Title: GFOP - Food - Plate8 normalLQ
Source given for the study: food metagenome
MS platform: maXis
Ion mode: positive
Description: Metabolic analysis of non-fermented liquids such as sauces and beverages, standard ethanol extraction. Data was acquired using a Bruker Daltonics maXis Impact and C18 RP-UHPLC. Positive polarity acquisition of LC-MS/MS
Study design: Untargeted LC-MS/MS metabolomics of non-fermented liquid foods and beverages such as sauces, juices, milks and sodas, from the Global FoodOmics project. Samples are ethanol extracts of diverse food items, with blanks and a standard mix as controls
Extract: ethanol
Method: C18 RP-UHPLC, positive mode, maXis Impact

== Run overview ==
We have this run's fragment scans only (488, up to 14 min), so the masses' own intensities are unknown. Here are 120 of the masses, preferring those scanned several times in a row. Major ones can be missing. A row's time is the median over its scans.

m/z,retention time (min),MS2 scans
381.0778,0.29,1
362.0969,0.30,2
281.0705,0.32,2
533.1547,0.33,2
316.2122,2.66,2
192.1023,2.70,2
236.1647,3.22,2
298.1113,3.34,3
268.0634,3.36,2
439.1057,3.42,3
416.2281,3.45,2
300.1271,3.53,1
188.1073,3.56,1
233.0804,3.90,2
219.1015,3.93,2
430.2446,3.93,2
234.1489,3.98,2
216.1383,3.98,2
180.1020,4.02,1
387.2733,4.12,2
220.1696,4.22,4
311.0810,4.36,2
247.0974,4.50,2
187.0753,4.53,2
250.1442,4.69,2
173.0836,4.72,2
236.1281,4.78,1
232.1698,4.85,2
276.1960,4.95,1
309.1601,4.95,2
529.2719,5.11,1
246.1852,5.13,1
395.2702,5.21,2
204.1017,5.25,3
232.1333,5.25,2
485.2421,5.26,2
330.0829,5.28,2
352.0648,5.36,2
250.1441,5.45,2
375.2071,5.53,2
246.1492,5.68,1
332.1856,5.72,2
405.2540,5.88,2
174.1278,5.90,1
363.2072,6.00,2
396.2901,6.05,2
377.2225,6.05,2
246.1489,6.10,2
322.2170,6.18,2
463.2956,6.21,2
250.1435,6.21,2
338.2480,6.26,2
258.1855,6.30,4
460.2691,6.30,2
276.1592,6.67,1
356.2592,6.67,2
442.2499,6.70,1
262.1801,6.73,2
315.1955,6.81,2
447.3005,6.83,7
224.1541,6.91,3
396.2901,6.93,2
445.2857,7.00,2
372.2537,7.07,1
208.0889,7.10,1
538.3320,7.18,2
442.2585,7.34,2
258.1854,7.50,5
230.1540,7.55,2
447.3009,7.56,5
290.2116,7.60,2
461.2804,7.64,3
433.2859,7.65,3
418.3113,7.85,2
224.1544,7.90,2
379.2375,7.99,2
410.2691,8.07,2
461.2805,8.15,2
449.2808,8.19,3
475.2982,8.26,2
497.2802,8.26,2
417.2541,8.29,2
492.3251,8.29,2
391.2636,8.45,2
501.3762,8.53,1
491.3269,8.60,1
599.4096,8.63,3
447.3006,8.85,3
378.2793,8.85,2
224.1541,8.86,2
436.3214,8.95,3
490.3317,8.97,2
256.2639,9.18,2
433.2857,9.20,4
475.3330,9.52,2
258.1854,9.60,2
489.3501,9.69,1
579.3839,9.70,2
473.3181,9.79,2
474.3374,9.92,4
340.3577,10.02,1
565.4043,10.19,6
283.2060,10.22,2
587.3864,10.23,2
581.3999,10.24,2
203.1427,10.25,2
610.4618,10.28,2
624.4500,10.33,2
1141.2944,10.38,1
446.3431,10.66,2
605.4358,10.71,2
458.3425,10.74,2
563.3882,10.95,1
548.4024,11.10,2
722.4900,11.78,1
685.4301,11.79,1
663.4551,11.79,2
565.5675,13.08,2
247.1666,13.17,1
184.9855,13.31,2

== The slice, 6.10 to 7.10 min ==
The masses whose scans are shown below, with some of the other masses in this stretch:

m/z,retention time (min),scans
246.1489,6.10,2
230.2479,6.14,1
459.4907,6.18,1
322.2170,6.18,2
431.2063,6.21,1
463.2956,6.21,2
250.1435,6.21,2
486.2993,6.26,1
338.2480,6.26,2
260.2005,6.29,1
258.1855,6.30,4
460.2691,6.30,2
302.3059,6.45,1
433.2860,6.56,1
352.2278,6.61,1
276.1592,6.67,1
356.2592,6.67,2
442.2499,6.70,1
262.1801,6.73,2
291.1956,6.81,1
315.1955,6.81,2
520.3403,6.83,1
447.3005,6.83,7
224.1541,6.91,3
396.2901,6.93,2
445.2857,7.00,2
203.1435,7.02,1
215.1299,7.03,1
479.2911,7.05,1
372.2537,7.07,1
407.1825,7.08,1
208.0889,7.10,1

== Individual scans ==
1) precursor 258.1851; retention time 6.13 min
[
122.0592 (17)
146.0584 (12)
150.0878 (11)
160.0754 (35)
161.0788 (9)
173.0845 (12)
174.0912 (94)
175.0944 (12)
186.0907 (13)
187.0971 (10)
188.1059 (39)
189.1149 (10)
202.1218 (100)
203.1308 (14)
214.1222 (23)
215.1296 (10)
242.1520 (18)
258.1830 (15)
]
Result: C17H24NO+; most likely C17H23NO as [M+H]+. No structure assigned.
Annotated peaks:
  m/z 122.0592 C7H8NO+ loss of C10H16
  m/z 160.0754 C10H10NO+ loss of C7H14
  m/z 173.0845 C11H11NO+•
  m/z 174.0912 C11H12NO+ loss of C6H12
  m/z 186.0907 C12H12NO+ loss of C5H12
  m/z 202.1218 C13H16NO+ loss of C4H8
  m/z 203.1308 C13H17NO+•
  m/z 214.1222 C14H16NO+ loss of C3H8
  m/z 258.1830 C17H24NO+ (precursor)

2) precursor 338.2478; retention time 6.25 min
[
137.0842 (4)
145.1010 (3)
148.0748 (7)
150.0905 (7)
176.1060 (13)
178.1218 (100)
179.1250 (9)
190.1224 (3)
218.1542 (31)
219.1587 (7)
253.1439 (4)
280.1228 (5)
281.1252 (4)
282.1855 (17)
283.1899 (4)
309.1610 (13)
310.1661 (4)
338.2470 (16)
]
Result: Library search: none. Formula candidates: C23H32NO+, score 0.16. Mass differences fit C4H8 to 282.1855.

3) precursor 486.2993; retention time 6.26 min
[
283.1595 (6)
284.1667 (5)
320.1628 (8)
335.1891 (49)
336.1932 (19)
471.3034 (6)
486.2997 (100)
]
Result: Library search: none. Formula candidates: C24H44N3O5S+, score 0.23.

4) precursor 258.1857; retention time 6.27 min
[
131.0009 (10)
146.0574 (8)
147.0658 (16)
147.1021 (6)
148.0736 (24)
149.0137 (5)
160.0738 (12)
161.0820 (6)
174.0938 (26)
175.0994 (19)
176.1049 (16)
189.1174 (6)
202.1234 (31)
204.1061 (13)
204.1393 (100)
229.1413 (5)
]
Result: Ion formula probably C17H24NO+.

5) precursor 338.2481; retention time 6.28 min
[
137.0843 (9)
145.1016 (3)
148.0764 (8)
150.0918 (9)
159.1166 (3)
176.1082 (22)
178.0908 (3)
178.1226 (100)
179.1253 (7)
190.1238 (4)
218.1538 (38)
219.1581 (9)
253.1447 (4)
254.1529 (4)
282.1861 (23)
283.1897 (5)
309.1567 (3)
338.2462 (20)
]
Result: C23H32NO+; most likely C23H31NO as [M+H]+. No structure assigned.
Annotated peaks:
  m/z 148.0764 C9H10NO+ loss of C14H22
  m/z 150.0918 C9H12NO+ loss of C14H20
  m/z 178.1226 C11H16NO+ loss of C12H16
  m/z 218.1538 C14H20NO+ loss of C9H12
  m/z 282.1861 C19H24NO+ loss of C4H8
  m/z 338.2462 C23H32NO+ (precursor)

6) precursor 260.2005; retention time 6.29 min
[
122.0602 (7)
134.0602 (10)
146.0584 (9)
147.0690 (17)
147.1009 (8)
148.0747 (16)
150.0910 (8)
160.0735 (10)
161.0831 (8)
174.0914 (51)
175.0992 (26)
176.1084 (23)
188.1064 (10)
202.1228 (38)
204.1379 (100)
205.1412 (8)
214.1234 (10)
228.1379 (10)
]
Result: C17H26NO+; most likely C17H25NO as [M+H]+. No structure assigned.
Annotated peaks:
  m/z 122.0602 C7H8NO+ loss of C10H18
  m/z 134.0602 C8H8NO+ loss of C9H18
  m/z 148.0747 C9H10NO+ loss of C8H16
  m/z 150.0910 C9H12NO+ loss of C8H14
  m/z 174.0914 C11H12NO+ loss of C6H14
  m/z 175.0992 C11H13NO+•
  m/z 188.1064 C12H14NO+ loss of C5H12
  m/z 202.1228 C13H16NO+ loss of C4H10
  m/z 204.1379 C13H18NO+ loss of C4H8

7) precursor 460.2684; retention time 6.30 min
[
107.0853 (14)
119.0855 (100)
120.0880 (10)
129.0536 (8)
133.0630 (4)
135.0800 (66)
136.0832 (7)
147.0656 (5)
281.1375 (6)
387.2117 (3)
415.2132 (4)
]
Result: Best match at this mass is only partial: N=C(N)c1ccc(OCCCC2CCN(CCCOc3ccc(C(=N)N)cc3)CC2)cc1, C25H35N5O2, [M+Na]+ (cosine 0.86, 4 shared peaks). No formula scored well. Small ions: 119.0855 C9H11+, 107.0853 C8H11+.

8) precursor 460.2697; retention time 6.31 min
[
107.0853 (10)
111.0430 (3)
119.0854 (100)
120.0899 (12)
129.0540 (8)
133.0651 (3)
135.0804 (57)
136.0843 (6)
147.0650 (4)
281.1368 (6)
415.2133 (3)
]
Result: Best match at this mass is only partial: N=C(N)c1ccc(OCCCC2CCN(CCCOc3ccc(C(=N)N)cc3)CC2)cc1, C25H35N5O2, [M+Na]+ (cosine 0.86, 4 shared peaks). No formula scored well. Small ions: 135.0804 C9H11O+, 119.0854 C9H11+, 107.0853 C8H11+.

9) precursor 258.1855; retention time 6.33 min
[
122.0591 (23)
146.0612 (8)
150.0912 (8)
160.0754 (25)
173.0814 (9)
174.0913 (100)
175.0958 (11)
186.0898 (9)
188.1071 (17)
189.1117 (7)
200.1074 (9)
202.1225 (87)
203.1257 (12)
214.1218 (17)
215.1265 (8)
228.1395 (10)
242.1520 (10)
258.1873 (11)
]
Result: C17H24NO+; most likely C17H23NO as [M+H]+. No structure assigned.
Annotated peaks:
  m/z 122.0591 C7H8NO+ loss of C10H16
  m/z 150.0912 C9H12NO+ loss of C8H12
  m/z 160.0754 C10H10NO+ loss of C7H14
  m/z 174.0913 C11H12NO+ loss of C6H12
  m/z 188.1071 C12H14NO+ loss of C5H10
  m/z 200.1074 C13H14NO+ loss of C4H10
  m/z 202.1225 C13H16NO+ loss of C4H8
  m/z 214.1218 C14H16NO+ loss of C3H8
  m/z 258.1873 C17H24NO+ (precursor)

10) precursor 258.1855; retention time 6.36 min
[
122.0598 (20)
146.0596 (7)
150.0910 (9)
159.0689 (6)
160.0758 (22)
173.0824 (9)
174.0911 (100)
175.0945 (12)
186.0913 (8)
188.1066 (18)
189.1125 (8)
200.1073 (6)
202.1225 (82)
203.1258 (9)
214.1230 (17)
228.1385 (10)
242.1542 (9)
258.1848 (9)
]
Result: C17H24NO+; most likely C17H23NO as [M+H]+. No structure assigned.
Annotated peaks:
  m/z 122.0598 C7H8NO+ loss of C10H16
  m/z 146.0596 C9H8NO+ loss of C8H16
  m/z 150.0910 C9H12NO+ loss of C8H12
  m/z 160.0758 C10H10NO+ loss of C7H14
  m/z 174.0911 C11H12NO+ loss of C6H12
  m/z 186.0913 C12H12NO+ loss of C5H12
  m/z 188.1066 C12H14NO+ loss of C5H10
  m/z 200.1073 C13H14NO+ loss of C4H10
  m/z 202.1225 C13H16NO+ loss of C4H8
  m/z 214.1230 C14H16NO+ loss of C3H8
  m/z 228.1385 C15H18NO+ loss of C2H6
  m/z 242.1542 C16H20NO+ loss of CH4
  m/z 258.1848 C17H24NO+ (precursor)

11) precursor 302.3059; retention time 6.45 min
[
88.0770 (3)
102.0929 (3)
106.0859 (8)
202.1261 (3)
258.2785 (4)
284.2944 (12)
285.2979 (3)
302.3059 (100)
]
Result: Composition C18H40NO2+; not identified further.
Annotated peaks:
  m/z 258.2785 C16H36NO+ loss of C2H4O
  m/z 284.2944 C18H38NO+ loss of H2O
  m/z 302.3059 C18H40NO2+ (precursor)

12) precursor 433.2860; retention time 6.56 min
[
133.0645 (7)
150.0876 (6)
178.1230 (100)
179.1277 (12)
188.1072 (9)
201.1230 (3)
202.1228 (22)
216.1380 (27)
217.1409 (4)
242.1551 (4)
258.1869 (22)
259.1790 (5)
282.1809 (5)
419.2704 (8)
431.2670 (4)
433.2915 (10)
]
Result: Ion formula probably C28H37N2O2+.
Annotated peaks:
  m/z 133.0645 C9H9O+
  m/z 178.1230 C11H16NO+
  m/z 188.1072 C12H14NO+
  m/z 202.1228 C13H16NO+
  m/z 216.1380 C14H18NO+
  m/z 419.2704 C27H35N2O2+ loss of CH2

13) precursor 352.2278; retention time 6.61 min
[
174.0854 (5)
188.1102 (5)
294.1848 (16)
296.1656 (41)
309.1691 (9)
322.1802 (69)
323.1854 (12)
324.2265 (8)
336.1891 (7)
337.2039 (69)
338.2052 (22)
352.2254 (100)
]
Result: C23H30NO2+; most likely C23H29NO2 as [M+H]+. No structure assigned.
Annotated peaks:
  m/z 294.1848 C20H24NO+ loss of C3H6O
  m/z 296.1656 C19H22NO2+ loss of C4H8
  m/z 322.1802 C21H24NO2+ loss of C2H6
  m/z 337.2039 C22H27NO2+•
  m/z 352.2254 C23H30NO2+ (precursor)

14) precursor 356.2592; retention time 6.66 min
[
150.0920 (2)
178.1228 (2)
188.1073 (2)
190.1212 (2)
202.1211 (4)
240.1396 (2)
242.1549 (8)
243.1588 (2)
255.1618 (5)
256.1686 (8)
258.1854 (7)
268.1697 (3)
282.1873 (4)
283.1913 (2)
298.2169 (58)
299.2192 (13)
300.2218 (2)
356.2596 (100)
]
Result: C23H34NO2+; most likely C23H33NO2 as [M+H]+. No structure assigned.
Annotated peaks:
  m/z 242.1549 C16H20NO+ loss of C7H14O
  m/z 256.1686 C17H22NO+ loss of C6H12O
  m/z 258.1854 C17H24NO+ loss of C6H10O
  m/z 268.1697 C18H22NO+ loss of C5H12O
  m/z 298.2169 C20H28NO+ loss of C3H6O
  m/z 356.2596 C23H34NO2+ (precursor)

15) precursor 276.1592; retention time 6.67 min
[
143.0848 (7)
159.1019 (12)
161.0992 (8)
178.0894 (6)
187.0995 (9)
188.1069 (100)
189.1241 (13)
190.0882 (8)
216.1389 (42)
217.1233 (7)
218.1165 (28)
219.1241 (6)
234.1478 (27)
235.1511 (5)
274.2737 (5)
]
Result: Composition C16H22NO3+; not identified further.
Annotated peaks:
  m/z 143.0848 C11H11+ loss of C5H11NO3
  m/z 159.1019 C8H15O3+ loss of C8H7N
  m/z 188.1069 C12H14NO+ loss of C4H8O2
  m/z 216.1389 C14H18NO+ loss of C2H4O2
  m/z 234.1478 C14H20NO2+ loss of C2H2O

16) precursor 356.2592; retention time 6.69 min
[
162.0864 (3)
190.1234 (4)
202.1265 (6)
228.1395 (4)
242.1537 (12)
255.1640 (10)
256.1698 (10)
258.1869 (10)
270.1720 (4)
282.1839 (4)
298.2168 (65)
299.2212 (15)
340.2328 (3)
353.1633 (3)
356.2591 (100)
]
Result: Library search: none. Formula candidates: C23H34NO2+, score 0.49.

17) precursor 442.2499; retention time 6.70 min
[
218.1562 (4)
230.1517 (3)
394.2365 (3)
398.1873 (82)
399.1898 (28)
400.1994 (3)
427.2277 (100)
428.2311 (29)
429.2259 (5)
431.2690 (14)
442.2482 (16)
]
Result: Ion formula probably C28H32N3O2+.

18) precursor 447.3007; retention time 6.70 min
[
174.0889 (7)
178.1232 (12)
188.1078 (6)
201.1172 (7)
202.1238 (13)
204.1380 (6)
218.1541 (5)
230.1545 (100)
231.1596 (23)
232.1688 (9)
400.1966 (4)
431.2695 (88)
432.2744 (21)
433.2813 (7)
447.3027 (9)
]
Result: C29H39N2O2+; most likely C29H38N2O2 as [M+H]+. No structure assigned.
Annotated peaks:
  m/z 178.1232 C11H16NO+
  m/z 188.1078 C12H14NO+
  m/z 204.1380 C13H18NO+
  m/z 218.1541 C14H20NO+
  m/z 230.1545 C15H20NO+
  m/z 232.1688 C15H22NO+
  m/z 431.2695 C28H35N2O2+ loss of CH4
  m/z 447.3027 C29H39N2O2+ (precursor)

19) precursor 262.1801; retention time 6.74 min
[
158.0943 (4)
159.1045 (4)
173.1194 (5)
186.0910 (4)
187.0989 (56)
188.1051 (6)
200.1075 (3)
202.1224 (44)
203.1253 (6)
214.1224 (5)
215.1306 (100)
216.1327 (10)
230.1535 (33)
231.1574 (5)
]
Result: C16H24NO2+; most likely C16H23NO2 as [M+H]+. No structure assigned.
Annotated peaks:
  m/z 187.0989 C12H13NO+•
  m/z 202.1224 C13H16NO+ loss of C3H8O
  m/z 214.1224 C14H16NO+
  m/z 215.1306 C14H17NO+•
  m/z 230.1535 C15H20NO+ loss of CH4O

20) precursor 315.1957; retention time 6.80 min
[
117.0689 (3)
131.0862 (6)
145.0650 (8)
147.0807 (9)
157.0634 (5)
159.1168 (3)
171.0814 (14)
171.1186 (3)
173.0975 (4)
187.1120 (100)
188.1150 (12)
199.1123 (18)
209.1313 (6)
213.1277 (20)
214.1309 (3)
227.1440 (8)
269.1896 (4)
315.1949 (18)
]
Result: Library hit: 1,4a-dimethyl-9-oxo-7-propan-2-yl-3,4,10,10a-tetrahydro-2H-phenanthrene-1-carboxylic acid; C20H26O3; [M+H]+; CC(C)c1ccc2c(c1)C(=O)CC1C(C)(C(=O)O)CCCC21C.
Annotated peaks:
  m/z 117.0689 C9H9+ loss of C11H18O3
  m/z 131.0862 C10H11+ loss of C10H16O3
  m/z 145.0650 C10H9O+ loss of C10H18O2
  m/z 147.0807 C10H11O+ loss of C10H16O2
  m/z 159.1168 C12H15+ loss of C8H12O3
  m/z 187.1120 C13H15O+ loss of C7H12O2
  m/z 199.1123 C14H15O+ loss of C6H12O2
  m/z 213.1277 C15H17O+ loss of C5H10O2
  m/z 269.1896 C19H25O+ loss of CH2O2
  m/z 315.1949 C20H27O3+ (precursor)

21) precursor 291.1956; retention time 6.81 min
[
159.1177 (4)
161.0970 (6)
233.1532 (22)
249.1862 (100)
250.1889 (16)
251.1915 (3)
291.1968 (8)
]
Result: Ion formula probably C18H27O3+. This spectrum alone may not be enough to confirm it.

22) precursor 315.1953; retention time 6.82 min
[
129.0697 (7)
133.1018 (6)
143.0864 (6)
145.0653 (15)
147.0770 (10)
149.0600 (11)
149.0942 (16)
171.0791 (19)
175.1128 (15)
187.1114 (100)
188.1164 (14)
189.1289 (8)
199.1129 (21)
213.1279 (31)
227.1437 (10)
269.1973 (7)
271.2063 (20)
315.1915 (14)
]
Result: [M+H]+ of C20H26O3; best candidate, uncertain: CC(C)c1ccc2c(c1)C(=O)CC1C(C)(C(=O)O)CCCC21C. Class: Prenol lipids.
Chance of each structure for C20H26O3 [M+H]+:
  CC(C)c1ccc2c(c1)C(=O)CC1C(C)(C(=O)O)CCCC21C, p=63%
  CC(C)c1ccc2c(c1)C(=O)CC1C(C)(C)CCCC21C(=O)O, p=6%
  CC(C)c1ccc2c(c1)C(=O)CC1C(C)(OC=O)CCCC21C, p=5%
  CC(C)c1ccc2c(c1)CC(=O)C1C(C)(C(=O)O)CCCC21C, p=4%
  CC(C)c1ccc2c(c1)C(=O)CC1(C)C(C(=O)O)CCCC21C, p=4%
  none of these, p=18%
Annotated peaks:
  m/z 129.0697 C10H9+ loss of C10H18O3
  m/z 133.1018 C10H13+ loss of C10H14O3
  m/z 143.0864 C11H11+ loss of C9H16O3
  m/z 145.0653 C10H9O+ loss of C10H18O2
  m/z 149.0600 C9H9O2+ loss of C11H18O
  m/z 187.1114 C13H15O+ loss of C7H12O2
  m/z 213.1279 C15H17O+ loss of C5H10O2
  m/z 227.1437 C16H19O+ loss of C4H8O2
  m/z 271.2063 C19H27O+ loss of CO2

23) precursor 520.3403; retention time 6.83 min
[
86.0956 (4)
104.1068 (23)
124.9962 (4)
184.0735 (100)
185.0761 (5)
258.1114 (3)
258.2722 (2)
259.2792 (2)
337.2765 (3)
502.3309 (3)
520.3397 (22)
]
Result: LPC 18:2, C26H50NO7P, [M+H]+; lysophosphatidylcholine by its class-specific fragments. Double-bond position and branching are not determined.
Annotated peaks:
  m/z 104.1068 C5H14NO+
  m/z 184.0735 C5H15NO4P+
  m/z 520.3397 C26H51NO7P+ (precursor)

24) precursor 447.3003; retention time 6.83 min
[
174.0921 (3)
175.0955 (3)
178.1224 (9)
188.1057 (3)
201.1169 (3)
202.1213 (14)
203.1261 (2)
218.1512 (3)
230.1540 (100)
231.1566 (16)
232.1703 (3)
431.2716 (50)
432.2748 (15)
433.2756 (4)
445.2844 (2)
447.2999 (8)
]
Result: C29H39N2O2+; most likely C29H38N2O2 as [M+H]+. No structure assigned. This scan alone may not settle the call.
Annotated peaks:
  m/z 178.1224 C11H16NO+
  m/z 230.1540 C15H20NO+
  m/z 447.2999 C29H39N2O2+ (precursor)

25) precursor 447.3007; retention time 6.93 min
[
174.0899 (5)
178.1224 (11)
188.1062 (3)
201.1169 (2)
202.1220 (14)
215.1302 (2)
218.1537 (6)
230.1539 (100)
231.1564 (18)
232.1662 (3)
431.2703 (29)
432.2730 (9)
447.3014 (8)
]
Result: C29H39N2O2+; most likely C29H38N2O2 as [M+H]+. No structure assigned.
Annotated peaks:
  m/z 178.1224 C11H16NO+
  m/z 202.1220 C13H16NO+
  m/z 218.1537 C14H20NO+
  m/z 230.1539 C15H20NO+
  m/z 431.2703 C28H35N2O2+ loss of CH4
  m/z 447.3014 C29H39N2O2+ (precursor)

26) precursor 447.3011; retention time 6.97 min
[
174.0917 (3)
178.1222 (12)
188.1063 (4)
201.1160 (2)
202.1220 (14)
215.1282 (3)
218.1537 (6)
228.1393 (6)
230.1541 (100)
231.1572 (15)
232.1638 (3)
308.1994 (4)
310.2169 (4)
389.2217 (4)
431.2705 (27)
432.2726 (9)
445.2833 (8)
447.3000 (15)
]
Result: C29H39N2O2+; most likely C29H38N2O2 as [M+H]+. No structure assigned.
Annotated peaks:
  m/z 178.1222 C11H16NO+
  m/z 202.1220 C13H16NO+
  m/z 218.1537 C14H20NO+
  m/z 228.1393 C15H18NO+
  m/z 230.1541 C15H20NO+
  m/z 310.2169 C21H28NO+ loss of C8H11NO
  m/z 431.2705 C28H35N2O2+ loss of CH4
  m/z 447.3000 C29H39N2O2+ (precursor)

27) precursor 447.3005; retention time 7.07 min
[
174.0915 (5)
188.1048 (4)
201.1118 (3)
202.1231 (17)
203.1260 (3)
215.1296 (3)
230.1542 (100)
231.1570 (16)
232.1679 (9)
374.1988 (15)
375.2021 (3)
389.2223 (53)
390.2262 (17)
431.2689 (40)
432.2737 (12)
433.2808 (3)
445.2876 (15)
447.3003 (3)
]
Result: C29H39N2O2+; most likely C29H38N2O2 as [M+H]+. No structure assigned.
Annotated peaks:
  m/z 174.0915 C11H12NO+
  m/z 202.1231 C13H16NO+
  m/z 230.1542 C15H20NO+
  m/z 389.2223 C25H29N2O2+ loss of C4H10
  m/z 431.2689 C28H35N2O2+ loss of CH4
  m/z 447.3003 C29H39N2O2+ (precursor)

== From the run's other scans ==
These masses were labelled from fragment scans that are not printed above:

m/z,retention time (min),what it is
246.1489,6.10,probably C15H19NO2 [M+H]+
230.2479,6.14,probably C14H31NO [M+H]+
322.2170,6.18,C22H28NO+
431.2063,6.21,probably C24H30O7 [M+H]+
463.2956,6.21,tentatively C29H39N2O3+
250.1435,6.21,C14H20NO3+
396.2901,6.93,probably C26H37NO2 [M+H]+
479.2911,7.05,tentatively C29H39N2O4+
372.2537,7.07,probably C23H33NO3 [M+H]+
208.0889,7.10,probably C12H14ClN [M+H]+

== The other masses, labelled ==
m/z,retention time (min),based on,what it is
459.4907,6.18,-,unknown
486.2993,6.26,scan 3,unknown
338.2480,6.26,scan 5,probably C23H31NO [M+H]+
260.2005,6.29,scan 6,probably C17H25NO [M+H]+
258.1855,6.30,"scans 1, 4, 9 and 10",probably C17H23NO [M+H]+
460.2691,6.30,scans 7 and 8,unknown
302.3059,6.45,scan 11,C18H40NO2+
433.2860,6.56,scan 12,tentatively C28H37N2O2+
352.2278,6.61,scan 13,probably C23H29NO2 [M+H]+
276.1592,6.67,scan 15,C16H22NO3+
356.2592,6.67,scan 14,probably C23H33NO2 [M+H]+
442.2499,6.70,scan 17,tentatively C28H32N3O2+
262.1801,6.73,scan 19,probably C16H23NO2 [M+H]+
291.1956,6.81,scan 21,tentatively C18H27O3+
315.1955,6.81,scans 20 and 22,"putatively 1,4a-dimethyl-9-oxo-7-propan-2-yl-3,4,10,10a-tetrahydro-2H-phenanthrene-1-carboxylic acid, C20H26O3 [M+H]+"
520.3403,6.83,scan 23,"LPC 18:2, C26H50NO7P [M+H]+"
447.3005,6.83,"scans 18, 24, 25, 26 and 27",probably C29H38N2O2 [M+H]+
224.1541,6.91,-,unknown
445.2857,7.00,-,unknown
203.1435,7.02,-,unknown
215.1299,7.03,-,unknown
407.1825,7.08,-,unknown